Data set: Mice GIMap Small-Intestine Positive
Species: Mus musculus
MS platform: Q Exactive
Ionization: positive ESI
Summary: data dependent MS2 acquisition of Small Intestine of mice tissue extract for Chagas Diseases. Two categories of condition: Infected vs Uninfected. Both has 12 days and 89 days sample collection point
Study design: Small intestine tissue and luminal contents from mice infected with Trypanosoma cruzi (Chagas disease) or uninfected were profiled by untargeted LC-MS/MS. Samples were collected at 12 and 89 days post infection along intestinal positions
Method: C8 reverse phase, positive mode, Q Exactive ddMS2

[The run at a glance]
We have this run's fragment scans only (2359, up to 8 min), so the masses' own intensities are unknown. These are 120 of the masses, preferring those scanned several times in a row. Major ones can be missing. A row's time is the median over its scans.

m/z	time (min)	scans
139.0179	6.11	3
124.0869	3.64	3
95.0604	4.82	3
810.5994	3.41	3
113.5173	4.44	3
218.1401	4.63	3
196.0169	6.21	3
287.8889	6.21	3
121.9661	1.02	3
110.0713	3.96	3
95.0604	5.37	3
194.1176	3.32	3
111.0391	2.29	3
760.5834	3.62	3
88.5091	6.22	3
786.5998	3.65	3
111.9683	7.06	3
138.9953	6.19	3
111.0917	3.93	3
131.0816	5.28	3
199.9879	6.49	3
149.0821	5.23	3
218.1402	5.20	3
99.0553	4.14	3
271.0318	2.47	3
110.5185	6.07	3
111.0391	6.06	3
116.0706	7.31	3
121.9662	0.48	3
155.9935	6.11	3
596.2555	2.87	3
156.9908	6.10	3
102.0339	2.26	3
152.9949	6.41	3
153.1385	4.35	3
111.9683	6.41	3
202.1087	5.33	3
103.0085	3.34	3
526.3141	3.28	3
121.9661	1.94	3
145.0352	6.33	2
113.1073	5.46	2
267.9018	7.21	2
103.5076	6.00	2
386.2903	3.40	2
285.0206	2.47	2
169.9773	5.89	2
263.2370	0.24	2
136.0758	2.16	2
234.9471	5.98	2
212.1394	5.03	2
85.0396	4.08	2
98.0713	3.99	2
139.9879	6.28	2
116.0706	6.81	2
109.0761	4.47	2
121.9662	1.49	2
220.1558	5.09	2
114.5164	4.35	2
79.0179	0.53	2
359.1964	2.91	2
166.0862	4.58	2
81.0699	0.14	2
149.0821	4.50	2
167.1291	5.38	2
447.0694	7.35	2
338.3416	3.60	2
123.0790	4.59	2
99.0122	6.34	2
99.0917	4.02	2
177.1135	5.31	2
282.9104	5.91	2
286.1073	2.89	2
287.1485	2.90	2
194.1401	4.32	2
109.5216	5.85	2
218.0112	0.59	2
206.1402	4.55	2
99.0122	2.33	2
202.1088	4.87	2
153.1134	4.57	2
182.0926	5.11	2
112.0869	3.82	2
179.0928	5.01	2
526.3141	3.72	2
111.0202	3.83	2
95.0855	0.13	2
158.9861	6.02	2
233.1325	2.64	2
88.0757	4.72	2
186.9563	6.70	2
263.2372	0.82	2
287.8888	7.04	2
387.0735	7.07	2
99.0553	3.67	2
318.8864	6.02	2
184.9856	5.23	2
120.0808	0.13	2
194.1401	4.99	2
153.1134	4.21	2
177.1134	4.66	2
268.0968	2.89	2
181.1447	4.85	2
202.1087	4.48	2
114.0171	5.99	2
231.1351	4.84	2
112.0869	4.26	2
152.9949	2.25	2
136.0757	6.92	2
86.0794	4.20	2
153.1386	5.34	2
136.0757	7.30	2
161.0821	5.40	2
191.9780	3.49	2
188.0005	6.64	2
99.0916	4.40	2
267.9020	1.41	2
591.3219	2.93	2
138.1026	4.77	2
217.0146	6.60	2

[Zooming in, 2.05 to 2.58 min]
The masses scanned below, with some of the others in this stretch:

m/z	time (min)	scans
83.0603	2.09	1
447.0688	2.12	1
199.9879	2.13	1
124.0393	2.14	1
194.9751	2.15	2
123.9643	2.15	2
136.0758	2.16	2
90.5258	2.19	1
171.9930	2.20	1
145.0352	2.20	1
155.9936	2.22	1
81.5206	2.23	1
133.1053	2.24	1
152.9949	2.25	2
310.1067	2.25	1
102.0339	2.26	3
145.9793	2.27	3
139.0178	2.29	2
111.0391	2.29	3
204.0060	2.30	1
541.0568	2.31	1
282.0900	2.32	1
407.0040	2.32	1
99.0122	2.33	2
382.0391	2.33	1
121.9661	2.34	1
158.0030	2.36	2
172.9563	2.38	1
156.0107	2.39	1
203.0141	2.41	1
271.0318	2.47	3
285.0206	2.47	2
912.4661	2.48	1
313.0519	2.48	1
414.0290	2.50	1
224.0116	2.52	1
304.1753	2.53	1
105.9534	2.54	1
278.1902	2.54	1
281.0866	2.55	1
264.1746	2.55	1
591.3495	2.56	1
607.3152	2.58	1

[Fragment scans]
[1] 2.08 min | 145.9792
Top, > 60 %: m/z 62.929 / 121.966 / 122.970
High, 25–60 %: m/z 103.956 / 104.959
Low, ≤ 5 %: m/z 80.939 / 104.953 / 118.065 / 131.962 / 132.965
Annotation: Reads as inorganic or metal-containing ion.

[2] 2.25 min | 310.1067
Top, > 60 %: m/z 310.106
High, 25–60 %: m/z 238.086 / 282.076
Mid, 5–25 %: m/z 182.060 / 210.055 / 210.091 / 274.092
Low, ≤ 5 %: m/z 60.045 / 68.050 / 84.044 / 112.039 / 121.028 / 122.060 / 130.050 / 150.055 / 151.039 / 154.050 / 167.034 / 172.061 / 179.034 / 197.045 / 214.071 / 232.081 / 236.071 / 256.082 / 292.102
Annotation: Best ion formula, uncertain: C18H16NO4+.

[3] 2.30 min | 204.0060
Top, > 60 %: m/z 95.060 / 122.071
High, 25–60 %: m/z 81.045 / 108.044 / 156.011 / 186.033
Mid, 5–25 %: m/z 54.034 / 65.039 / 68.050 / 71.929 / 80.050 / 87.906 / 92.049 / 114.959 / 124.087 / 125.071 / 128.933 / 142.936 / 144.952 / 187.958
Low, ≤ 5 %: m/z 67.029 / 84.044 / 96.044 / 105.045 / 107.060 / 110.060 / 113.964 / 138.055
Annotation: By mass alone: 108.044 C6H6NO+, 92.049 C6H6N+, 81.045 C4H5N2+, 68.050 C4H6N+, 65.039 C5H5+.

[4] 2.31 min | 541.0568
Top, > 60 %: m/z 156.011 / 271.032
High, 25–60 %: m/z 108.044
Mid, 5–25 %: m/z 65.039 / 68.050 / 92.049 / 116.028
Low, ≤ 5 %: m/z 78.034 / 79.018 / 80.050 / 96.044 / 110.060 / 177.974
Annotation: Possibly a dimer of the ion at 271.032. By mass alone: 108.044 C6H6NO+, 92.049 C6H6N+, 68.050 C4H6N+, 65.039 C5H5+.

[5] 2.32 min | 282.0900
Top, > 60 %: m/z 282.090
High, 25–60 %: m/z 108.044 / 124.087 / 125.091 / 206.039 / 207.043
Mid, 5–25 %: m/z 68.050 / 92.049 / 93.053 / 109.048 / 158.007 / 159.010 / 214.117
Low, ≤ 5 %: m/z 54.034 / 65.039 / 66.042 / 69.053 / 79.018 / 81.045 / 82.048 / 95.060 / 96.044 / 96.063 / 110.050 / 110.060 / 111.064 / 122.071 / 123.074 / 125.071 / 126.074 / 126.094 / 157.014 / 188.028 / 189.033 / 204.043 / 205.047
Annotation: By mass alone: 124.087 C6H10N3+, 108.044 C6H6NO+, 92.049 C6H6N+, 68.050 C4H6N+, 65.039 C5H5+.

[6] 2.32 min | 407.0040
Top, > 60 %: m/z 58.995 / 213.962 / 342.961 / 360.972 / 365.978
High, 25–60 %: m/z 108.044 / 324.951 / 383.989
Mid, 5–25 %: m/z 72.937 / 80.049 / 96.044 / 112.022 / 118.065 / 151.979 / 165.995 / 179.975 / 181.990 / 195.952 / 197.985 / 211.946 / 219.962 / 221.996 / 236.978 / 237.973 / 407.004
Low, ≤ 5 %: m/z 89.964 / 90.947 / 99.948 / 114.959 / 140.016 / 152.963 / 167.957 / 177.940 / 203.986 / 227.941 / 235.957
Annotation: Reads as inorganic or metal-containing ion.

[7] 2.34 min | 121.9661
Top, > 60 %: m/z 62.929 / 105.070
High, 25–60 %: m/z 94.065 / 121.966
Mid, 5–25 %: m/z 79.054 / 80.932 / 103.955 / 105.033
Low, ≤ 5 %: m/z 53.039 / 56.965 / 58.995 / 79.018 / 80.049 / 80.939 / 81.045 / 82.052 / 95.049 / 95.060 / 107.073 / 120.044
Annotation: Losses from the precursor: H2O to 103.955.

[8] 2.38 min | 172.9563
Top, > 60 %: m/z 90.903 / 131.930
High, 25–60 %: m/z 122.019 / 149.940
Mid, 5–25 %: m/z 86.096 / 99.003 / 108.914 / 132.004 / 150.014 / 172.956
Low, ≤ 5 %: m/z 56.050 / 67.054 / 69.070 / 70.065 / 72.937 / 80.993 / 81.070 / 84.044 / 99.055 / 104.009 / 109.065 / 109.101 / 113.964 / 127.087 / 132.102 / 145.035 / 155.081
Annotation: Reads as inorganic or metal-containing ion.

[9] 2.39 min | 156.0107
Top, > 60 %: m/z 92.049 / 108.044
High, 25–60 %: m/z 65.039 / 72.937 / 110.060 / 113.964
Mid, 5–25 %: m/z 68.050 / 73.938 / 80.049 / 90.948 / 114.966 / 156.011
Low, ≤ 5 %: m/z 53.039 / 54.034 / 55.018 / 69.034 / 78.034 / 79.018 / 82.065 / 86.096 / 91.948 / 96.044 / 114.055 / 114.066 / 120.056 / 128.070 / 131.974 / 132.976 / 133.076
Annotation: [M+H-H2O]+ of C6H7NO3S, probably Sulfanilic acid, Nc1ccc(S(=O)(=O)O)cc1. Class: Benzene and substituted derivatives.
Chance of each structure for C6H7NO3S [M+H-H2O]+: Sulfanilic acid, Nc1ccc(S(=O)(=O)O)cc1: 0.85; Aniline-2-sulfonic acid, Nc1ccccc1S(=O)(=O)O: 0.06; other: 0.09

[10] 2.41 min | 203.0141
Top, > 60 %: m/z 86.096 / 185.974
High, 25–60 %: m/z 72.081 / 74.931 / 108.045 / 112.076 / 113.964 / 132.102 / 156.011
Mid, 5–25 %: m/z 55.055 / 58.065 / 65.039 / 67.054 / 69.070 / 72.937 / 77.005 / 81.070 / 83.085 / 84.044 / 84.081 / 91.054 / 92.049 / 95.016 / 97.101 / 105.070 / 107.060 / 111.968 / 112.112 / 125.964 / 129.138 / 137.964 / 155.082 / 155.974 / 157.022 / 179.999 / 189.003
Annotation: By mass alone: 108.045 C6H6NO+, 67.054 C5H7+, 65.039 C5H5+, 55.055 C4H7+.

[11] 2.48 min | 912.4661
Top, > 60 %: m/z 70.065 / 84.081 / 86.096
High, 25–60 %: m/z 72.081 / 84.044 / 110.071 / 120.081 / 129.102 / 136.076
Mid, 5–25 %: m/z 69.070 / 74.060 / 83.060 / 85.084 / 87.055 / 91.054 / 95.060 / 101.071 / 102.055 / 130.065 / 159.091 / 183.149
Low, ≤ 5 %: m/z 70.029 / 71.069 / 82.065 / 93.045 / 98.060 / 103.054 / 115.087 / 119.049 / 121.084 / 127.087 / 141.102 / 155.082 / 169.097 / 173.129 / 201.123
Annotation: By mass alone: 129.102 C6H13N2O+, 110.071 C5H8N3+, 86.096 C5H12N+, 84.081 C5H10N+, 70.065 C4H8N+. Often a marker: 110.071 (histidine immonium), 86.096 (leucine or isoleucine immonium), 84.081 (lysine or pipecolate immonium); isomers are possible.

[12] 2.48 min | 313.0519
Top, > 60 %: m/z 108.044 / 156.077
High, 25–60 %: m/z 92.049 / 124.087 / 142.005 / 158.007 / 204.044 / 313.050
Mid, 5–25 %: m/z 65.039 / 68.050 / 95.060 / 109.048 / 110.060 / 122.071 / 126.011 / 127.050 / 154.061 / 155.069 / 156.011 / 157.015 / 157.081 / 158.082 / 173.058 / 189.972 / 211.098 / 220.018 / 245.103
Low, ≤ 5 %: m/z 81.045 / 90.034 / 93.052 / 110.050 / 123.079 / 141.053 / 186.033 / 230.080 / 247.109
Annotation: Best ion formula, uncertain: C12H14ClN4O2S+. Class: Benzene and substituted derivatives.
Chance of each structure for C12H13ClN4O2S [M+H]+: Sulfaclomide, Cc1nc(C)c(Cl)c(NS(=O)(=O)c2ccc(N)cc2)n1: 0.07; Cc1cc(NS(=O)(=O)c2ccc(N)c(Cl)c2)nc(C)n1 (in silico): 0.04; other: 0.89

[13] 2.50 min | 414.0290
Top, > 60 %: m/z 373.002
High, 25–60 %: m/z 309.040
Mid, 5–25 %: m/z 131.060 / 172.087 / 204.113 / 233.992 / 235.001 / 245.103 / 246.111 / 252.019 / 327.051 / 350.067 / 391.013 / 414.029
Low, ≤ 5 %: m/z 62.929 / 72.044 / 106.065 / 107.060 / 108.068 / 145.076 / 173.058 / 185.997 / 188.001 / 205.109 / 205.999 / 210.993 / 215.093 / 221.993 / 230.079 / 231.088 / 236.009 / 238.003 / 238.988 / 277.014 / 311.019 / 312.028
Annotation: By mass alone: 172.087 C10H10N3+, 131.060 C8H7N2+.

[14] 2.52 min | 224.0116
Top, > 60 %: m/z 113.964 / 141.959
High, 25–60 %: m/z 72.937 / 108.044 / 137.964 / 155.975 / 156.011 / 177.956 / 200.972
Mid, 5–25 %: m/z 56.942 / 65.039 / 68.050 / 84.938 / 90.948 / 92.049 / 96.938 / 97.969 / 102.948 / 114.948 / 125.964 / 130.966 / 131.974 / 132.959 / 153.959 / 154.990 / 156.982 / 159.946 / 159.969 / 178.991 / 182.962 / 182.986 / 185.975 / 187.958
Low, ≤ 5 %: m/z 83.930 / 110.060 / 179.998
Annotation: Reads as inorganic or metal-containing ion.

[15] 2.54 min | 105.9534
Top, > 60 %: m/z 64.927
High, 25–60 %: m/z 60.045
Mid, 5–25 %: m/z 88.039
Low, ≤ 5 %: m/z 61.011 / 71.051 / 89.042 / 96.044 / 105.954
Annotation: Unassigned.

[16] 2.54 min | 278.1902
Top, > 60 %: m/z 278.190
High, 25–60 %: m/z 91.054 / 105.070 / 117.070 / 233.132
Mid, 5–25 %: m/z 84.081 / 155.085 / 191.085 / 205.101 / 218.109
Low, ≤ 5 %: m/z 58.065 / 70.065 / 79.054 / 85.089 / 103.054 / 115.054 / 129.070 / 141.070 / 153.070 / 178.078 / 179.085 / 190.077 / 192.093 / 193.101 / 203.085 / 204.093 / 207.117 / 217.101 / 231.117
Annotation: Putatively Amitriptyline (C20H23N, [M+H]+): CN(C)CCC=C1c2ccccc2CCc2ccccc21

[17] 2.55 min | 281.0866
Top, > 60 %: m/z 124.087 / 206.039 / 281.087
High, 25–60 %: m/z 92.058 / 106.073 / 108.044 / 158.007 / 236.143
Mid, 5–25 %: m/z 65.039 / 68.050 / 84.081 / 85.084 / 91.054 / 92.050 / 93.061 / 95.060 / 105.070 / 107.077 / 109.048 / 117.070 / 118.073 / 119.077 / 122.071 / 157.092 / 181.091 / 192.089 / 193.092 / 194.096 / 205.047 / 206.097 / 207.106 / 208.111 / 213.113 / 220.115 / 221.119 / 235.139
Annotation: By mass alone: 124.087 C6H10N3+, 108.044 C6H6NO+, 92.050 C6H6N+, 84.081 C5H10N+, 68.050 C4H6N+.

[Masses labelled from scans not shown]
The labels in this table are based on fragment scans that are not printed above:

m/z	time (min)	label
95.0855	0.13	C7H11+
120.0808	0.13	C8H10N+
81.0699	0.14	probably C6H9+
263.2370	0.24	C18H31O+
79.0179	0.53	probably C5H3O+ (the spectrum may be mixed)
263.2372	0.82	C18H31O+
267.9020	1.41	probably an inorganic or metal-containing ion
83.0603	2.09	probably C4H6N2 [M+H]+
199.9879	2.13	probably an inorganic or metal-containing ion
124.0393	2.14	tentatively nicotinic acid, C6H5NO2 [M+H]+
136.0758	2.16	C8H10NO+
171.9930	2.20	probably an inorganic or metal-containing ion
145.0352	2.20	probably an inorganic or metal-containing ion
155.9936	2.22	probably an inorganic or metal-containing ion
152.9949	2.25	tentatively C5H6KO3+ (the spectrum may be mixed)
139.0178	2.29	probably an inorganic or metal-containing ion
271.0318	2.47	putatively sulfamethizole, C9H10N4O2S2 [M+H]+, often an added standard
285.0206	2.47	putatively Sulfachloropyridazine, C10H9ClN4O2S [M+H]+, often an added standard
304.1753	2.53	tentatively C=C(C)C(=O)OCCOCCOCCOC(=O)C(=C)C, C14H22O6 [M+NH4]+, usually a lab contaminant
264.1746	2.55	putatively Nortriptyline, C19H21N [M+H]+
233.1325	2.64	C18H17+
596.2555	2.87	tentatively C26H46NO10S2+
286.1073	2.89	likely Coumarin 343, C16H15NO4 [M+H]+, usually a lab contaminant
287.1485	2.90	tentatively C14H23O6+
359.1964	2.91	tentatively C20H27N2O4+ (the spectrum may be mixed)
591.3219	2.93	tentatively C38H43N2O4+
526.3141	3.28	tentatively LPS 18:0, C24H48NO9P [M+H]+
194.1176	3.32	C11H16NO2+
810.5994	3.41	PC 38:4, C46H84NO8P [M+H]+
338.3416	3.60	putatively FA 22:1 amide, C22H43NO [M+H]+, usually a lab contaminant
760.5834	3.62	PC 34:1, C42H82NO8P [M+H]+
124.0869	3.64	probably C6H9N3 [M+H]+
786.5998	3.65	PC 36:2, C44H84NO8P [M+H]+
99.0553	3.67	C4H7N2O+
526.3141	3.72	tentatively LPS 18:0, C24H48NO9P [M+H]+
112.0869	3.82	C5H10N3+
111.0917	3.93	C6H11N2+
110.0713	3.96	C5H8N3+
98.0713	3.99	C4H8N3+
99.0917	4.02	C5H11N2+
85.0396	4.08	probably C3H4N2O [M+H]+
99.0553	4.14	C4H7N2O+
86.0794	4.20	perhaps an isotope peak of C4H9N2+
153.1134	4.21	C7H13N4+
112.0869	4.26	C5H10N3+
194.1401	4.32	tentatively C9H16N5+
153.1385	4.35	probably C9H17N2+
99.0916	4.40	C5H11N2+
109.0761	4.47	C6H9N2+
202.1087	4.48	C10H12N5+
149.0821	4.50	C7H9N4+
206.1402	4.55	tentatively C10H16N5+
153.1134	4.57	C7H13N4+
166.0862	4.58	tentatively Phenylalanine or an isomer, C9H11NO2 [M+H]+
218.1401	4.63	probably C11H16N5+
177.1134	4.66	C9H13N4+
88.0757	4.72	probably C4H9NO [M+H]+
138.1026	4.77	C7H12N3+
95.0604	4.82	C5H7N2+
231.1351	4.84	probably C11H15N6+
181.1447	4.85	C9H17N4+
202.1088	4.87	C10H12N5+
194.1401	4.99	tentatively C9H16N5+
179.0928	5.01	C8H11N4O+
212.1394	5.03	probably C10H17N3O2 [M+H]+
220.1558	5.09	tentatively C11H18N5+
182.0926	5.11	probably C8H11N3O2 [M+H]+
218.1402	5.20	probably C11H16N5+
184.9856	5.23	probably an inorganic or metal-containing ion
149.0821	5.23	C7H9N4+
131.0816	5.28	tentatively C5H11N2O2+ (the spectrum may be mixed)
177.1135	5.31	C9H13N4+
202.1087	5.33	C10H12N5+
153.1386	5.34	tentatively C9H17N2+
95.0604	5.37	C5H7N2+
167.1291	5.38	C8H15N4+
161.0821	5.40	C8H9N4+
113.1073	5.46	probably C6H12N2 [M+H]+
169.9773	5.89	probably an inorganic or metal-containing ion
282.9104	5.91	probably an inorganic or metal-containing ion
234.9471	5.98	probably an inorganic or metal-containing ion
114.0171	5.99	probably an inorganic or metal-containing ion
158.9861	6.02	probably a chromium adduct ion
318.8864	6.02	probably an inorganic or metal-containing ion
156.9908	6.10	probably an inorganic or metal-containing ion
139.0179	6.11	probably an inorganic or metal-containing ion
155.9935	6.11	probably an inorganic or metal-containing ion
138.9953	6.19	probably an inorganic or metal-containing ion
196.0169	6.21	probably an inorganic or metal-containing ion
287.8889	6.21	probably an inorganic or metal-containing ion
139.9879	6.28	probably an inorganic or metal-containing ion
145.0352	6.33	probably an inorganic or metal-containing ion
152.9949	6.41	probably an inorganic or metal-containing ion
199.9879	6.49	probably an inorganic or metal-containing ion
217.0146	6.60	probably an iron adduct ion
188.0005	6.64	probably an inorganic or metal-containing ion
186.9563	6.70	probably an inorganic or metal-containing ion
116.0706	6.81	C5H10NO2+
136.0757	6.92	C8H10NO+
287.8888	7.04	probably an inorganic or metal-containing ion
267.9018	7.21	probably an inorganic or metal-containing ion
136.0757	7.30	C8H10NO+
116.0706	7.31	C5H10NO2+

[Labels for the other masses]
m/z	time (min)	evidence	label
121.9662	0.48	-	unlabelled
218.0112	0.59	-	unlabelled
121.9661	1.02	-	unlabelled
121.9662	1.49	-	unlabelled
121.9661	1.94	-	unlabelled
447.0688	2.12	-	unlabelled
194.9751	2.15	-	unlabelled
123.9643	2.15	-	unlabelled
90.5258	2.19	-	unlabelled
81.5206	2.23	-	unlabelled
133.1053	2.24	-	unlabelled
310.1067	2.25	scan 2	tentatively C18H16NO4+
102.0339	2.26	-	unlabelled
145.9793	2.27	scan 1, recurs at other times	probably an inorganic or metal-containing ion (perhaps background, or a peak's tail)
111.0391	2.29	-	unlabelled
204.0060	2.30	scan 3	unlabelled
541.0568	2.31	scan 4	unlabelled
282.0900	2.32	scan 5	unlabelled
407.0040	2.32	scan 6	probably an inorganic or metal-containing ion
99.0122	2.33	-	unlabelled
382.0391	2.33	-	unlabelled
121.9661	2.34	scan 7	unlabelled
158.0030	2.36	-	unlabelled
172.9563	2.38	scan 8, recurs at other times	probably an inorganic or metal-containing ion (perhaps background, or a peak's tail)
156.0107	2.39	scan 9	likely Sulfanilic acid, C6H7NO3S [M+H-H2O]+, usually a lab contaminant
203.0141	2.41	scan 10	unlabelled
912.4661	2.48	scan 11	unlabelled
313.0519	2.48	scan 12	tentatively C12H14ClN4O2S+
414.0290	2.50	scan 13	unlabelled
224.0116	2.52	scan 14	probably an inorganic or metal-containing ion
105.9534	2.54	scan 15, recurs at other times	unlabelled (perhaps background, or a peak's tail)
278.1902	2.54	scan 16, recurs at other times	putatively Amitriptyline, C20H23N [M+H]+ (perhaps background, or a peak's tail)
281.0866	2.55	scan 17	unlabelled
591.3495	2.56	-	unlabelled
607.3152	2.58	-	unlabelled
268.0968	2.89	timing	probably [M+H-H2O]+ of the molecule that gives 286.1073 (likely Coumarin 343), usually a lab contaminant
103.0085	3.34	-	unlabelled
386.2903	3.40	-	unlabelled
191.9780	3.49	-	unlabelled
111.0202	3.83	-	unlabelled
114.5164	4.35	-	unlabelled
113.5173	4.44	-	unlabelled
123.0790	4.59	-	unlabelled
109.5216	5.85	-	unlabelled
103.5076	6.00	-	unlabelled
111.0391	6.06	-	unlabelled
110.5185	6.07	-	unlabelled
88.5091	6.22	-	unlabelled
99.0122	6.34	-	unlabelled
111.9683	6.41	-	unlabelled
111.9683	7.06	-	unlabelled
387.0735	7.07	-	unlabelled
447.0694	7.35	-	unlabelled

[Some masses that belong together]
- At 2.89 min, 2 masses probably come from one molecule, likely Coumarin 343 (C16H15NO4), usually a lab contaminant: 286.1073 [M+H]+ and 268.0968 [M+H-H2O]+.